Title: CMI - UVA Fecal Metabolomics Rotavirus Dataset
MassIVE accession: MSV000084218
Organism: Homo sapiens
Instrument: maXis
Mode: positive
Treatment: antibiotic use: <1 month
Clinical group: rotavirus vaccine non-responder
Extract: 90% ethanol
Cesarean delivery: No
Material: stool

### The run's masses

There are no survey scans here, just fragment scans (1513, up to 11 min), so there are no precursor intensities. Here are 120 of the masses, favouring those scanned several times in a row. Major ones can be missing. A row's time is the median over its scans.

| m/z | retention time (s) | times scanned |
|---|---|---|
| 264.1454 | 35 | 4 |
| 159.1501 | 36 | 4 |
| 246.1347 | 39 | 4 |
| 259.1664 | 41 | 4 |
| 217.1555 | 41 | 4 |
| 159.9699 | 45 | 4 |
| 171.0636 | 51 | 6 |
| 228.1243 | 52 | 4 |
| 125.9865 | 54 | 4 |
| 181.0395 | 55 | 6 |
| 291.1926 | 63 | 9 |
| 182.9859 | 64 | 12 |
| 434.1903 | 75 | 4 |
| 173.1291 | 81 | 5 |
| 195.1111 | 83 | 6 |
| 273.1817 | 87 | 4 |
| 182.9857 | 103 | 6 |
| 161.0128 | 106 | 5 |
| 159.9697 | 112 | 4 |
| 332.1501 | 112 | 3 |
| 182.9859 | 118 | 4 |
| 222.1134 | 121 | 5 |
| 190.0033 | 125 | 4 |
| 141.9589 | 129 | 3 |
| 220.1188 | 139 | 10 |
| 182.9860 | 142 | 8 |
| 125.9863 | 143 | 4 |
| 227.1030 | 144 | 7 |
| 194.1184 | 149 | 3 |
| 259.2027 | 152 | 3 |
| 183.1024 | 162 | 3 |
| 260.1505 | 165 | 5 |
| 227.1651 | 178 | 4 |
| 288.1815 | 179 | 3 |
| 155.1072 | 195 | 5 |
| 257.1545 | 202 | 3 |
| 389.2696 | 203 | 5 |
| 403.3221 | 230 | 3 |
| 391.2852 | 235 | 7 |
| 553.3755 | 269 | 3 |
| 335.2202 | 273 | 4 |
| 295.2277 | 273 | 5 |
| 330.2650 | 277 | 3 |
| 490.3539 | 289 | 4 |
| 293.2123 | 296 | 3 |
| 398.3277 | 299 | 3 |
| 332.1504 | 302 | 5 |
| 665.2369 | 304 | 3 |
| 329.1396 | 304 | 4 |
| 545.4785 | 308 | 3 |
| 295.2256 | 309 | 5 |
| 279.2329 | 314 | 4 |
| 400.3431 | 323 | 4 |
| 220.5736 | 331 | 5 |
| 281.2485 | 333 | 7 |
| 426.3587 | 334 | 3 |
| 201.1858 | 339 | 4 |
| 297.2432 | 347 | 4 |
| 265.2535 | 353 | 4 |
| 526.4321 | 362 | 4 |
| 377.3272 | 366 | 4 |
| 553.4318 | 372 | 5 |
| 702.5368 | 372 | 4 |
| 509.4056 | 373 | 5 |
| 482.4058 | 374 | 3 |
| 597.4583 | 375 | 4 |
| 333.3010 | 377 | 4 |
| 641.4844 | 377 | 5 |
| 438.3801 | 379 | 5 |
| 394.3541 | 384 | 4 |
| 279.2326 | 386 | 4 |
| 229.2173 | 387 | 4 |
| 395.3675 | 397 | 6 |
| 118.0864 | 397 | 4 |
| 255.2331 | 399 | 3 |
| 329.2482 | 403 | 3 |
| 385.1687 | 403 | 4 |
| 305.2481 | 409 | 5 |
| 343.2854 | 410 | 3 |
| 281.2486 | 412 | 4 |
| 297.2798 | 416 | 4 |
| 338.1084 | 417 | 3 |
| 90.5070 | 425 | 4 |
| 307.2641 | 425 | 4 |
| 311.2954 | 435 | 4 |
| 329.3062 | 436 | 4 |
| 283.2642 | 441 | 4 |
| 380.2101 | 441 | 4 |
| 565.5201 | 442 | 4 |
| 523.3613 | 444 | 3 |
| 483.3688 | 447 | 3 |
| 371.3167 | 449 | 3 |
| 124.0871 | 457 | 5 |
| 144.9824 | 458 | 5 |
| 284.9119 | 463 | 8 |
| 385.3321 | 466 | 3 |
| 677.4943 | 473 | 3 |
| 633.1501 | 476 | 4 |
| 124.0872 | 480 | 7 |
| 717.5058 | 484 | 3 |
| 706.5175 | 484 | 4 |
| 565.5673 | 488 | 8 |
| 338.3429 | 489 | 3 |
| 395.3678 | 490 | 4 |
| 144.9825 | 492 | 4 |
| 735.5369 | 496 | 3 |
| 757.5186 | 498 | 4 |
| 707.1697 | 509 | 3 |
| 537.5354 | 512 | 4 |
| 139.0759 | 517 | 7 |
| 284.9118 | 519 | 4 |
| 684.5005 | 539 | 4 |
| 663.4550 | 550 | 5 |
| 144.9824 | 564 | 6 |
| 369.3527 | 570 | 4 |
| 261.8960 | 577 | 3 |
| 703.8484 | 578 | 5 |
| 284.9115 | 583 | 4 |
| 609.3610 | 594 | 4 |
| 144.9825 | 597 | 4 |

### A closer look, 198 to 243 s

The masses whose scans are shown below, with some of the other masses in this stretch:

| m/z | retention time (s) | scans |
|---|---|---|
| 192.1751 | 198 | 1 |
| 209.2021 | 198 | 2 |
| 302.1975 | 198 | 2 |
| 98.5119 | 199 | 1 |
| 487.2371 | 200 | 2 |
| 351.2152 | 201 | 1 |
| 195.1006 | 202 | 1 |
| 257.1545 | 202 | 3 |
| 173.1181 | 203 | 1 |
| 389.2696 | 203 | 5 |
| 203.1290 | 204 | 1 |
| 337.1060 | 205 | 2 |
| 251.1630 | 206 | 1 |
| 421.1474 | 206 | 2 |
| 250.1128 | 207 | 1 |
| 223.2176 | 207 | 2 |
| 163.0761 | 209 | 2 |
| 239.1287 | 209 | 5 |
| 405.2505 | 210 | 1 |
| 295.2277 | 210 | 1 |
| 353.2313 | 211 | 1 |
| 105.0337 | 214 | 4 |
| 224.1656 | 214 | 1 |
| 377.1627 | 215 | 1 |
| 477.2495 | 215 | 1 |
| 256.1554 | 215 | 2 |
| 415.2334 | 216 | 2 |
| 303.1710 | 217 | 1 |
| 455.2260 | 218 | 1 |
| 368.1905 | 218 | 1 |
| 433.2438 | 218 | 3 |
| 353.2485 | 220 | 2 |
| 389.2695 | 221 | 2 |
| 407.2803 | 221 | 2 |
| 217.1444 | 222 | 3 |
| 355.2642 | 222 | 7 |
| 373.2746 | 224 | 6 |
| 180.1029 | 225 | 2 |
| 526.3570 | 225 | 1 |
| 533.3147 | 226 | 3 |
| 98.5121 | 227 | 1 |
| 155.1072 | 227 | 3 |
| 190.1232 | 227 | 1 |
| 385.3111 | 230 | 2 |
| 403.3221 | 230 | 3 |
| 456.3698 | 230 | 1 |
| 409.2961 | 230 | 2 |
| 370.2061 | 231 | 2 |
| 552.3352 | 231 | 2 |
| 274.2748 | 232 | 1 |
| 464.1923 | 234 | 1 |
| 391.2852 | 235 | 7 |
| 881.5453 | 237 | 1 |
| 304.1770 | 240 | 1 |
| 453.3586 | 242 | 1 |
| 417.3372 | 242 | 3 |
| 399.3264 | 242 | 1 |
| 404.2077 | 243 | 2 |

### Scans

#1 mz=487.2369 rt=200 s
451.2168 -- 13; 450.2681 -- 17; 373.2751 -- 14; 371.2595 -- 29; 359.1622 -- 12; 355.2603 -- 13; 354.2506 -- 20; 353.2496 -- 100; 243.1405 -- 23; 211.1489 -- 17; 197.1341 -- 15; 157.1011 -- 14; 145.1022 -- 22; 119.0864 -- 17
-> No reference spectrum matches. No confident formula. Mass differences fit 2 H2O to 451.2168. Low-mass fragments fit 157.1011 C12H13+, 145.1022 C11H13+, 119.0864 C9H11+.

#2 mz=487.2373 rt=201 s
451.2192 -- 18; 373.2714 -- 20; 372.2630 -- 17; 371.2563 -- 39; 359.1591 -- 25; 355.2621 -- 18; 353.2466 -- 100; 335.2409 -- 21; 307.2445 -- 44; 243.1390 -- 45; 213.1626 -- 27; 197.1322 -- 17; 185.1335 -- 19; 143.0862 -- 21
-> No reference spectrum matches. No confident formula. Low-mass fragments fit 143.0862 C11H11+.

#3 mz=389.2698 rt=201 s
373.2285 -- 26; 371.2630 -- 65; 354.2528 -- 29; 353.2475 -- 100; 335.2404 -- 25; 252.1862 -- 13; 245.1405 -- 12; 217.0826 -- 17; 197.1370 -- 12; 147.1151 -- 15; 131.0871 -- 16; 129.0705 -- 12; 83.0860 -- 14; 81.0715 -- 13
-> Ion formula C24H37O4+; adduct and structure open.

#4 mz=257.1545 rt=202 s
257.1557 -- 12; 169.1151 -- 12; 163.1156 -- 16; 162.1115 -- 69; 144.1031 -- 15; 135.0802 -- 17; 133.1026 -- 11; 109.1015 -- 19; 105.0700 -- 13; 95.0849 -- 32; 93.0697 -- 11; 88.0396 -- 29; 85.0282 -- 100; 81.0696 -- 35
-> Best ion formula, uncertain: C17H21O2+. This scan alone may not settle the call.
Peak formulas, by exact mass:
  81.0696 = C6H9+
  85.0282 = C4H5O2+
  93.0697 = C7H9+
  95.0849 = C7H11+
  105.0700 = C8H9+
  109.1015 = C8H13+
  135.0802 = C9H11O+
  257.1557 = C17H21O2+ (precursor)

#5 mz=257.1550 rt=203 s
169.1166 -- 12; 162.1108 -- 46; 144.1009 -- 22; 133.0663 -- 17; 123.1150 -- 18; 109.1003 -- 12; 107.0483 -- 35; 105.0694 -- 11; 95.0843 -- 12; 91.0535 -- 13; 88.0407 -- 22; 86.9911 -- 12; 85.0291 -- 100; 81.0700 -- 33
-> Best ion formula, uncertain: C17H21O2+. This scan alone may not settle the call.

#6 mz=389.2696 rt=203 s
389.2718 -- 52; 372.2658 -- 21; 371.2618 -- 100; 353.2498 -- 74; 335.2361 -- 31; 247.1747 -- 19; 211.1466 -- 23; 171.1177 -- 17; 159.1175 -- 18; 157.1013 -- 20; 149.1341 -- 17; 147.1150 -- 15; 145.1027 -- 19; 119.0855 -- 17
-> Ion formula C24H37O4+; adduct and structure open. This scan alone may not settle the call.

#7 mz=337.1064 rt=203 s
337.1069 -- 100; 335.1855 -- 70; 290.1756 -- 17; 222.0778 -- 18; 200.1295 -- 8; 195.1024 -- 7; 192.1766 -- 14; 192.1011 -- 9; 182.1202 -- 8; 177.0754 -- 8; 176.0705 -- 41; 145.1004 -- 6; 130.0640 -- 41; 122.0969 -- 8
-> Best ion formula, uncertain: C18H18NaO5+. This ion alone may not settle the call. Much of the strong signal is not assigned to this ion.

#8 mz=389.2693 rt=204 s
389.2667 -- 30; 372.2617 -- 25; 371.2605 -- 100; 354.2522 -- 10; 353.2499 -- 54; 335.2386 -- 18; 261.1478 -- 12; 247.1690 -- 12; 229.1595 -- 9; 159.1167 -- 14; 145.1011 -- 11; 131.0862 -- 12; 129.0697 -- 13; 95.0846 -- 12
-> [M+H-2H2O]+ of C24H40O6; a weak lead is 2b-Hydroxycholate, CC(CCC(=O)O)C1CCC2C3C(O)CC4CC(O)C(O)CC4(C)C3CC(O)C12C or something close to it.
Peak formulas, by exact mass:
  129.0697 = C10H9+
  131.0862 = C10H11+
  145.1011 = C11H13+
  159.1167 = C12H15+
  229.1595 = C16H21O+
  247.1690 = C16H23O2+
  335.2386 = C24H31O+ (loss of 3 H2O)
  371.2605 = C24H35O3+ (loss of H2O)
  389.2667 = C24H37O4+ (precursor)

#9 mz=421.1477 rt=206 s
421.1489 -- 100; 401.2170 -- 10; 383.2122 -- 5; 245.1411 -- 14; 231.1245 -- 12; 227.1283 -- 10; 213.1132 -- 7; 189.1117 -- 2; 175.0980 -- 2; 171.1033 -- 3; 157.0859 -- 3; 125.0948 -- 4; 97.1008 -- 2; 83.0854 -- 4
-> Best ion formula, uncertain: C19H26NaO9+. This ion alone may not settle the call.

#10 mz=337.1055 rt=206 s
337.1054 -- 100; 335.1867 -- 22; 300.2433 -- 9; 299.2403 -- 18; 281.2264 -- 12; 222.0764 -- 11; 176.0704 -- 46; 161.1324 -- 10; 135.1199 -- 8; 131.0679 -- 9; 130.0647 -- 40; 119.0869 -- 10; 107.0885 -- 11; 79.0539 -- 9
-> Ion formula C18H18NaO5+; adduct and structure open. This ion alone may not settle the call. Much of the strong signal is not assigned to this ion.

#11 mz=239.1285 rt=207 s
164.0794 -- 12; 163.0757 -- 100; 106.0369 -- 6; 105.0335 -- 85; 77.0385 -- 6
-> C13H19O4+; most likely C13H18O4 as [M+H]+. No structure assigned.
Peak formulas, by exact mass:
  77.0385 = C6H5+
  105.0335 = C7H5O+
  163.0757 = C10H11O2+ (loss of C3H8O2)

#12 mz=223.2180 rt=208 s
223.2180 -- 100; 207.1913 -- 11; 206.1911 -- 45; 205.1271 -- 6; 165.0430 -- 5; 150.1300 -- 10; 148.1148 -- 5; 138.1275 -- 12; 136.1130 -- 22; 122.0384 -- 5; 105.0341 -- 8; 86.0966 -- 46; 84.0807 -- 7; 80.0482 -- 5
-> C14H27N2+; most likely C14H26N2 as [M+H]+. No structure assigned. This scan alone may not settle the call.
Peak formulas, by exact mass:
  84.0807 = C5H10N+
  86.0966 = C5H12N+
  136.1130 = C9H14N+ (loss of C5H13N)
  138.1275 = C9H16N+ (loss of C5H11N)
  206.1911 = C14H24N+ (loss of NH3)
  223.2180 = C14H27N2+ (precursor)

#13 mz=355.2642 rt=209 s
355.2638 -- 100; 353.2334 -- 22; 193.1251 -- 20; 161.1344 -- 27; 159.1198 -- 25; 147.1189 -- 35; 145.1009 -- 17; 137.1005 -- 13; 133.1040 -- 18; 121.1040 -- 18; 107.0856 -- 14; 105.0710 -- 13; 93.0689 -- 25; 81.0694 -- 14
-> Best ion formula, uncertain: C24H35O2+. Much of the strong signal is not assigned to this ion.

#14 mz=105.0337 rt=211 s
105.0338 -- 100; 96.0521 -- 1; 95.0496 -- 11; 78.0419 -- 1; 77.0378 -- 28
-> Ion formula C7H5O+; adduct and structure open. This scan alone may not settle the call.

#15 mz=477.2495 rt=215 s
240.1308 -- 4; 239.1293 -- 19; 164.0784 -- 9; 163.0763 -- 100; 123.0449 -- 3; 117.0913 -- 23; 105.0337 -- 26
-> Ion formula C26H37O8+; adduct and structure open.
Peak formulas, by exact mass:
  105.0337 = C7H5O+
  117.0913 = C6H13O2+
  163.0763 = C10H11O2+
  239.1293 = C13H19O4+

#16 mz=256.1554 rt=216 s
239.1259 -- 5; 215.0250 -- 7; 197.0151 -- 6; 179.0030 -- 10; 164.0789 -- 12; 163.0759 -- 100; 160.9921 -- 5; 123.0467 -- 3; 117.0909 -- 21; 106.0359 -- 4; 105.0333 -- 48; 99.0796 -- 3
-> C13H22NO4+; most likely C13H18O4 as [M+NH4]+. No structure assigned. Class: Benzene and substituted derivatives.
Possible structures for C13H18O4 [M+NH4]+ (probability):
  28% 1-(2-hydroxypropoxy)propan-2-yl benzoate, CC(O)COCC(C)OC(=O)c1ccccc1
  9% 1-(1-hydroxypropan-2-yloxy)propan-2-yl benzoate, CC(CO)OCC(C)OC(=O)c1ccccc1
  7% 2-(2-hydroxypropoxy)propyl benzoate, CC(O)COC(C)COC(=O)c1ccccc1
  3% 2-(1-hydroxypropan-2-yloxy)propyl benzoate, CC(CO)OC(C)COC(=O)c1ccccc1
  53% none of these
Peak formulas, by exact mass:
  105.0333 = C7H5O+
  117.0909 = C6H13O2+
  163.0759 = C10H11O2+

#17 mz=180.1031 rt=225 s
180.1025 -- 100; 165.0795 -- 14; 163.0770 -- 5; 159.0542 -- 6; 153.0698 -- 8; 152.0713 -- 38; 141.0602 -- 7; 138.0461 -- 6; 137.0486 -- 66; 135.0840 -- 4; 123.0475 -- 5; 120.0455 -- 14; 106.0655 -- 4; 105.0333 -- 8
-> Ion formula C10H14NO2+; adduct and structure open. This scan alone may not settle the call.

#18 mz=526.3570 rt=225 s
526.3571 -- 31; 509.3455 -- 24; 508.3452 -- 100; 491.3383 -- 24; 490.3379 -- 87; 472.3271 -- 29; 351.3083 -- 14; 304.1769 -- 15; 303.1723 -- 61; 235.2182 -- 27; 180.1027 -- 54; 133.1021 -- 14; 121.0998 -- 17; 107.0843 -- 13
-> C29H52NO5S+; most likely C29H51NO5S as [M+H]+. No structure assigned. Class: Steroids and steroid derivatives.
Possible structures for C29H51NO5S [M+H]+ (probability):
  6% CSCCC(NCCCC(C)C1CCC2C3C(O)CC4CC(O)CCC4(C)C3CC(O)C12C)C(=O)O
  4% CCC1C(O)C2C(CC(O)C3(C)C(C(C)CCCNC(CS)C(=O)O)CCC23)C2(C)CCC(O)CC12 (in silico)
  90% none of these
Peak formulas, by exact mass:
  133.1021 = C10H13+
  180.1027 = C10H14NO2+
  351.3083 = C23H43S+
  472.3271 = C29H46NO2S+ (loss of 3 H2O)
  490.3379 = C29H48NO3S+ (loss of 2 H2O)
  508.3452 = C29H50NO4S+ (loss of H2O)
  526.3571 = C29H52NO5S+ (precursor)

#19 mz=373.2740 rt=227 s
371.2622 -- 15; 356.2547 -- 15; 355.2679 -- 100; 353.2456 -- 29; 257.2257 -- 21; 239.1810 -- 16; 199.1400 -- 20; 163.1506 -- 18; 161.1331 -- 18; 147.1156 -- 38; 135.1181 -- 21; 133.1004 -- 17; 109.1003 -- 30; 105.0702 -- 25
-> Best ion formula, uncertain: C24H37O3+.

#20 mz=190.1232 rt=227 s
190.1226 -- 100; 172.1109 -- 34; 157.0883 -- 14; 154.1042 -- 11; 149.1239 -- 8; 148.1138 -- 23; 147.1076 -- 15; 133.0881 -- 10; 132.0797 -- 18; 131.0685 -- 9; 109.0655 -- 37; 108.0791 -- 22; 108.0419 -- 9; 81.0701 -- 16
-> Best ion formula, uncertain: C12H16NO+.

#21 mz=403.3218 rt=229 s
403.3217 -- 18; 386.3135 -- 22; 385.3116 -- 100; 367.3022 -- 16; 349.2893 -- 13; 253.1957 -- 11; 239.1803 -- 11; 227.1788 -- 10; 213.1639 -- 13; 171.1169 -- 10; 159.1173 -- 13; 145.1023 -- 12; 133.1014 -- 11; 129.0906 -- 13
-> [M+H-2H2O]+ of C26H46O5; a weak lead is CC(CCC(O)CCO)C1CCC2C3C(O)CC4CC(O)CCC4(C)C3CC(O)C12C or something close to it.
Peak formulas, by exact mass:
  129.0906 = C7H13O2+
  133.1014 = C10H13+
  145.1023 = C11H13+
  159.1173 = C12H15+
  171.1169 = C13H15+
  213.1639 = C16H21+
  349.2893 = C26H37+ (loss of 3 H2O)
  385.3116 = C26H41O2+ (loss of H2O)
  403.3217 = C26H43O3+ (precursor)

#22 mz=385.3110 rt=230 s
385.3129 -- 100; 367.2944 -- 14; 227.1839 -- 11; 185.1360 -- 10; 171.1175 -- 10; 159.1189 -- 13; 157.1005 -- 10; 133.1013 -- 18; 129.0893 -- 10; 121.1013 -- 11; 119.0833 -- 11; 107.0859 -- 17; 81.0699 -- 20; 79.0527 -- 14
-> Ion formula C26H41O2+; adduct and structure open.

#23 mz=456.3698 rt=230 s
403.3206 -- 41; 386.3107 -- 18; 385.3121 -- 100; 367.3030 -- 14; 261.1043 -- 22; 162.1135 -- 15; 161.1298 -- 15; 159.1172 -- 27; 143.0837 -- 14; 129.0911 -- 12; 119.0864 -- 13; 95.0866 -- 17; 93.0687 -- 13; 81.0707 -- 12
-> Elutes with scan 21, and together they fit one molecule, C26H46O5, as [M+H-2H2O]+ there and [M+NH4]+ here. So this ion is probably C26H50NO5+.
Possible structures for C26H46O5 [M+NH4]+ (probability):
  21% CC(O)C(O)CCC(C)C1CCC2C3C(O)CC4CC(O)CCC4(C)C3CC(O)C12C
  7% CCC(O)CCC1(C)CCC(O)C2C1CC(O)C1(C)C(C(C)CC(C)C(=O)O)CCC21
  6% CC(CCC(O)CCO)C1CCC2C3C(O)CC4CC(O)CCC4(C)C3CC(O)C12C
  66% none of these
Peak formulas, by exact mass:
  81.0707 = C6H9+
  95.0866 = C7H11+
  119.0864 = C9H11+
  129.0911 = C7H13O2+
  159.1172 = C12H15+
  162.1135 = C7H16NO3+
  385.3121 = C26H41O2+
  403.3206 = C26H43O3+ (loss of 2 H2O + NH3)

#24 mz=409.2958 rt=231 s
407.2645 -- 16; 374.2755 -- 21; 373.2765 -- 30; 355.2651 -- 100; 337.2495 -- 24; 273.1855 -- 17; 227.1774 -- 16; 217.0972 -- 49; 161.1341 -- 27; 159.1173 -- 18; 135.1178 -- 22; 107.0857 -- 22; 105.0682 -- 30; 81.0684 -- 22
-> Ion formula C24H41O5+; adduct and structure open.

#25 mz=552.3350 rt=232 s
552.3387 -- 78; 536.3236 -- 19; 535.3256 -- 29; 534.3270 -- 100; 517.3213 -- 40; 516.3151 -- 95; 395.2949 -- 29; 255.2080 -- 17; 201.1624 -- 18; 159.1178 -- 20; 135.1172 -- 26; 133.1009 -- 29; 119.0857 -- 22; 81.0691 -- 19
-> Best ion formula, uncertain: C30H50NO6S+. This scan alone may not settle the call.
Peak formulas, by exact mass:
  119.0857 = C9H11+
  133.1009 = C10H13+
  135.1172 = C10H15+
  159.1178 = C12H15+
  395.2949 = C27H39O2+
  516.3151 = C30H46NO4S+ (loss of 2 H2O)
  534.3270 = C30H48NO5S+ (loss of H2O)
  552.3387 = C30H50NO6S+ (precursor)

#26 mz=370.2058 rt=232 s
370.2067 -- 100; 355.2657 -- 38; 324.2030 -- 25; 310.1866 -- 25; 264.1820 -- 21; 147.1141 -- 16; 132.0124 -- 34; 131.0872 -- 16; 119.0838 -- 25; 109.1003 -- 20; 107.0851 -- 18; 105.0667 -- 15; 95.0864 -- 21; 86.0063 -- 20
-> Best ion formula, uncertain: C19H32NO4S+. This scan alone may not settle the call.

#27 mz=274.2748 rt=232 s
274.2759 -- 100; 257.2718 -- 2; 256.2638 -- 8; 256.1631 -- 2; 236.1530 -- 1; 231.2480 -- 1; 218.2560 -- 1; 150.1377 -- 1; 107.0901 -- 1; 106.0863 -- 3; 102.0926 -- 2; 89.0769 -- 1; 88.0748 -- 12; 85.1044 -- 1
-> C16H36NO2+; most likely C16H35NO2 as [M+H]+. No structure assigned.
Possible structures (probability):
  36% Lauryldiethanolamine, CCCCCCCCCCCCN(CCO)CCO as [M+H]+
  22% Palmitic acid, CCCCCCCCCCCCCCCC(=O)O as [M+NH4]+
  42% none of these
Peak formulas, by exact mass:
  102.0926 = C5H12NO+
  106.0863 = C4H12NO2+
  256.2638 = C16H34NO+ (loss of H2O)
  274.2759 = C16H36NO2+ (precursor)

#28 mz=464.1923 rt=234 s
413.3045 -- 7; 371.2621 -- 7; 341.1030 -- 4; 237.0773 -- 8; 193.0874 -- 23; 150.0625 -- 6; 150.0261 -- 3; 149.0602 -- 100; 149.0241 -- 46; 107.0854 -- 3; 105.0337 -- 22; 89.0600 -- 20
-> C23H30NO9+; most likely C23H26O9 as [M+NH4]+. No structure assigned.
Possible structures for C23H26O9 [M+NH4]+ (probability):
  23% O=C(OCCOCCOC(=O)c1ccccc1C(=O)OCCOCCO)c1ccccc1 (in silico)
  77% none of these
Peak formulas, by exact mass:
  89.0600 = C4H9O2+
  105.0337 = C7H5O+
  149.0241 = C8H5O3+
  149.0602 = C9H9O2+
  193.0874 = C11H13O3+
  237.0773 = C12H13O5+

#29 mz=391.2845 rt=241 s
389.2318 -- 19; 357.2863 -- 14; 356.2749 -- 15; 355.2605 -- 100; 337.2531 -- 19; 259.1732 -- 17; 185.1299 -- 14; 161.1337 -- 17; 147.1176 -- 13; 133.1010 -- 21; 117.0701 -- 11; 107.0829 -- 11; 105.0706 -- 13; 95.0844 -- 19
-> Ion formula C24H39O4+; adduct and structure open. This scan alone may not settle the call.

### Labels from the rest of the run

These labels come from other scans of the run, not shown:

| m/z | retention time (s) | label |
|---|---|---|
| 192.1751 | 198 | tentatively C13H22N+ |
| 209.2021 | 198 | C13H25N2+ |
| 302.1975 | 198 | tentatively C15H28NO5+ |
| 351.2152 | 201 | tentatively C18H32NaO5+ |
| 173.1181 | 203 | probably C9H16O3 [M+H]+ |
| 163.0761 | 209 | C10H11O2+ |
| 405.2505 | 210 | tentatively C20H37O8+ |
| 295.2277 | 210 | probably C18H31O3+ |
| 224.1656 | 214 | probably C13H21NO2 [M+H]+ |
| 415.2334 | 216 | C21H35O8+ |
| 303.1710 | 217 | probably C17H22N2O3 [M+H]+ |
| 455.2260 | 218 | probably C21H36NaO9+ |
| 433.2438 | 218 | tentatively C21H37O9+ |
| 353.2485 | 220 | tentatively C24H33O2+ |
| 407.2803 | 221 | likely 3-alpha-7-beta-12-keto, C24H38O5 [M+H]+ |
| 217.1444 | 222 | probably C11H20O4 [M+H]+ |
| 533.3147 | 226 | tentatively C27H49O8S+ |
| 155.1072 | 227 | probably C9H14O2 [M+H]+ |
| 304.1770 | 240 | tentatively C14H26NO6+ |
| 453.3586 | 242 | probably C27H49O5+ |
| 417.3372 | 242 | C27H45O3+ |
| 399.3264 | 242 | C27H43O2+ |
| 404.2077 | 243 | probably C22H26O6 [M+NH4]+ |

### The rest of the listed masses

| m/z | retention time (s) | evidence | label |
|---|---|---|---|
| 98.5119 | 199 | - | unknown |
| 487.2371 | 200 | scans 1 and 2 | unknown |
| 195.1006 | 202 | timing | probably [M+Na]+ of the molecule that gives 173.1181 (C9H16O3) |
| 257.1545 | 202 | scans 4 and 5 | tentatively C17H21O2+ |
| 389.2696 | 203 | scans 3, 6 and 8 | tentatively 2b-Hydroxycholate or an isomer, C24H40O6 [M+H-2H2O]+ |
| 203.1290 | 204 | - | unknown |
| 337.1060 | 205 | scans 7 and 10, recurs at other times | tentatively C18H18NaO5+ (the spectrum may be mixed) (perhaps background, or a peak's tail) |
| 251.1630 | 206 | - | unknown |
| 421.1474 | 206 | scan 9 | tentatively C19H26NaO9+ |
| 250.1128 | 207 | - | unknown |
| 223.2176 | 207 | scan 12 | probably C14H26N2 [M+H]+ |
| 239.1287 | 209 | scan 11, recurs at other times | probably C13H18O4 [M+H]+ (perhaps background, or a peak's tail) |
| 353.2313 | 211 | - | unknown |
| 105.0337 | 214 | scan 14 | probably C7H5O+ |
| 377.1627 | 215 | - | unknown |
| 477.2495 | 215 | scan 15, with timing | probably [2M+H]+ of the molecule that gives 256.1554 (C13H18O4) |
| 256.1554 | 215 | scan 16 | probably C13H18O4 [M+NH4]+ |
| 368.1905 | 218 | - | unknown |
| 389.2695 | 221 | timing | probably [M+H-H2O]+ of the molecule that gives 407.2803 (likely 3-alpha-7-beta-12-keto) |
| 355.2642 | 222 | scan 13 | tentatively C24H35O2+ (the spectrum may be mixed) |
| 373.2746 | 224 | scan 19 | tentatively C24H37O3+ |
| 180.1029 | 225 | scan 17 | probably C10H14NO2+ |
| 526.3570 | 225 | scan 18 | probably C29H51NO5S [M+H]+ |
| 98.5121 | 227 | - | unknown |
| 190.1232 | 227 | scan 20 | tentatively C12H16NO+ |
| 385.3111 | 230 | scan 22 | probably C26H41O2+ |
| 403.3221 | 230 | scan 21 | tentatively CC(CCC(O)CCO)C1CCC2C3C(O)CC4CC(O)CCC4(C)C3CC(O)C12C or an isomer, C26H46O5 [M+H-2H2O]+ |
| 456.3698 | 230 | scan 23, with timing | probably [M+NH4]+ of the molecule that gives 403.3221 (C26H46O5) |
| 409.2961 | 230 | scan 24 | probably C24H41O5+ |
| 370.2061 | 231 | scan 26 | tentatively C19H32NO4S+ |
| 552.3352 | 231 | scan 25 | tentatively C30H50NO6S+ |
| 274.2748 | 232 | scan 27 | probably C16H35NO2 [M+H]+ |
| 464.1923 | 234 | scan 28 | probably C23H26O9 [M+NH4]+ |
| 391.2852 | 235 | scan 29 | probably C24H39O4+ |
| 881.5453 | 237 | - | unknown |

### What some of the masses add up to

- At 203 s, 2 masses probably come from one molecule, C9H16O3: 173.1181 [M+H]+ and 195.1006 [M+Na]+.
- At 215 s, 2 masses probably come from one molecule, C13H18O4: 256.1554 [M+NH4]+ and 477.2495 [2M+H]+.
- At 221 s, 2 masses probably come from one molecule, likely 3-alpha-7-beta-12-keto (C24H38O5): 407.2803 [M+H]+ and 389.2695 [M+H-H2O]+.
- At 230 s, 2 masses probably come from one molecule, tentatively CC(CCC(O)CCO)C1CCC2C3C(O)CC4CC(O)CCC4(C)C3CC(O)C12C or an isomer (C26H46O5): 403.3221 [M+H-2H2O]+ and 456.3698 [M+NH4]+.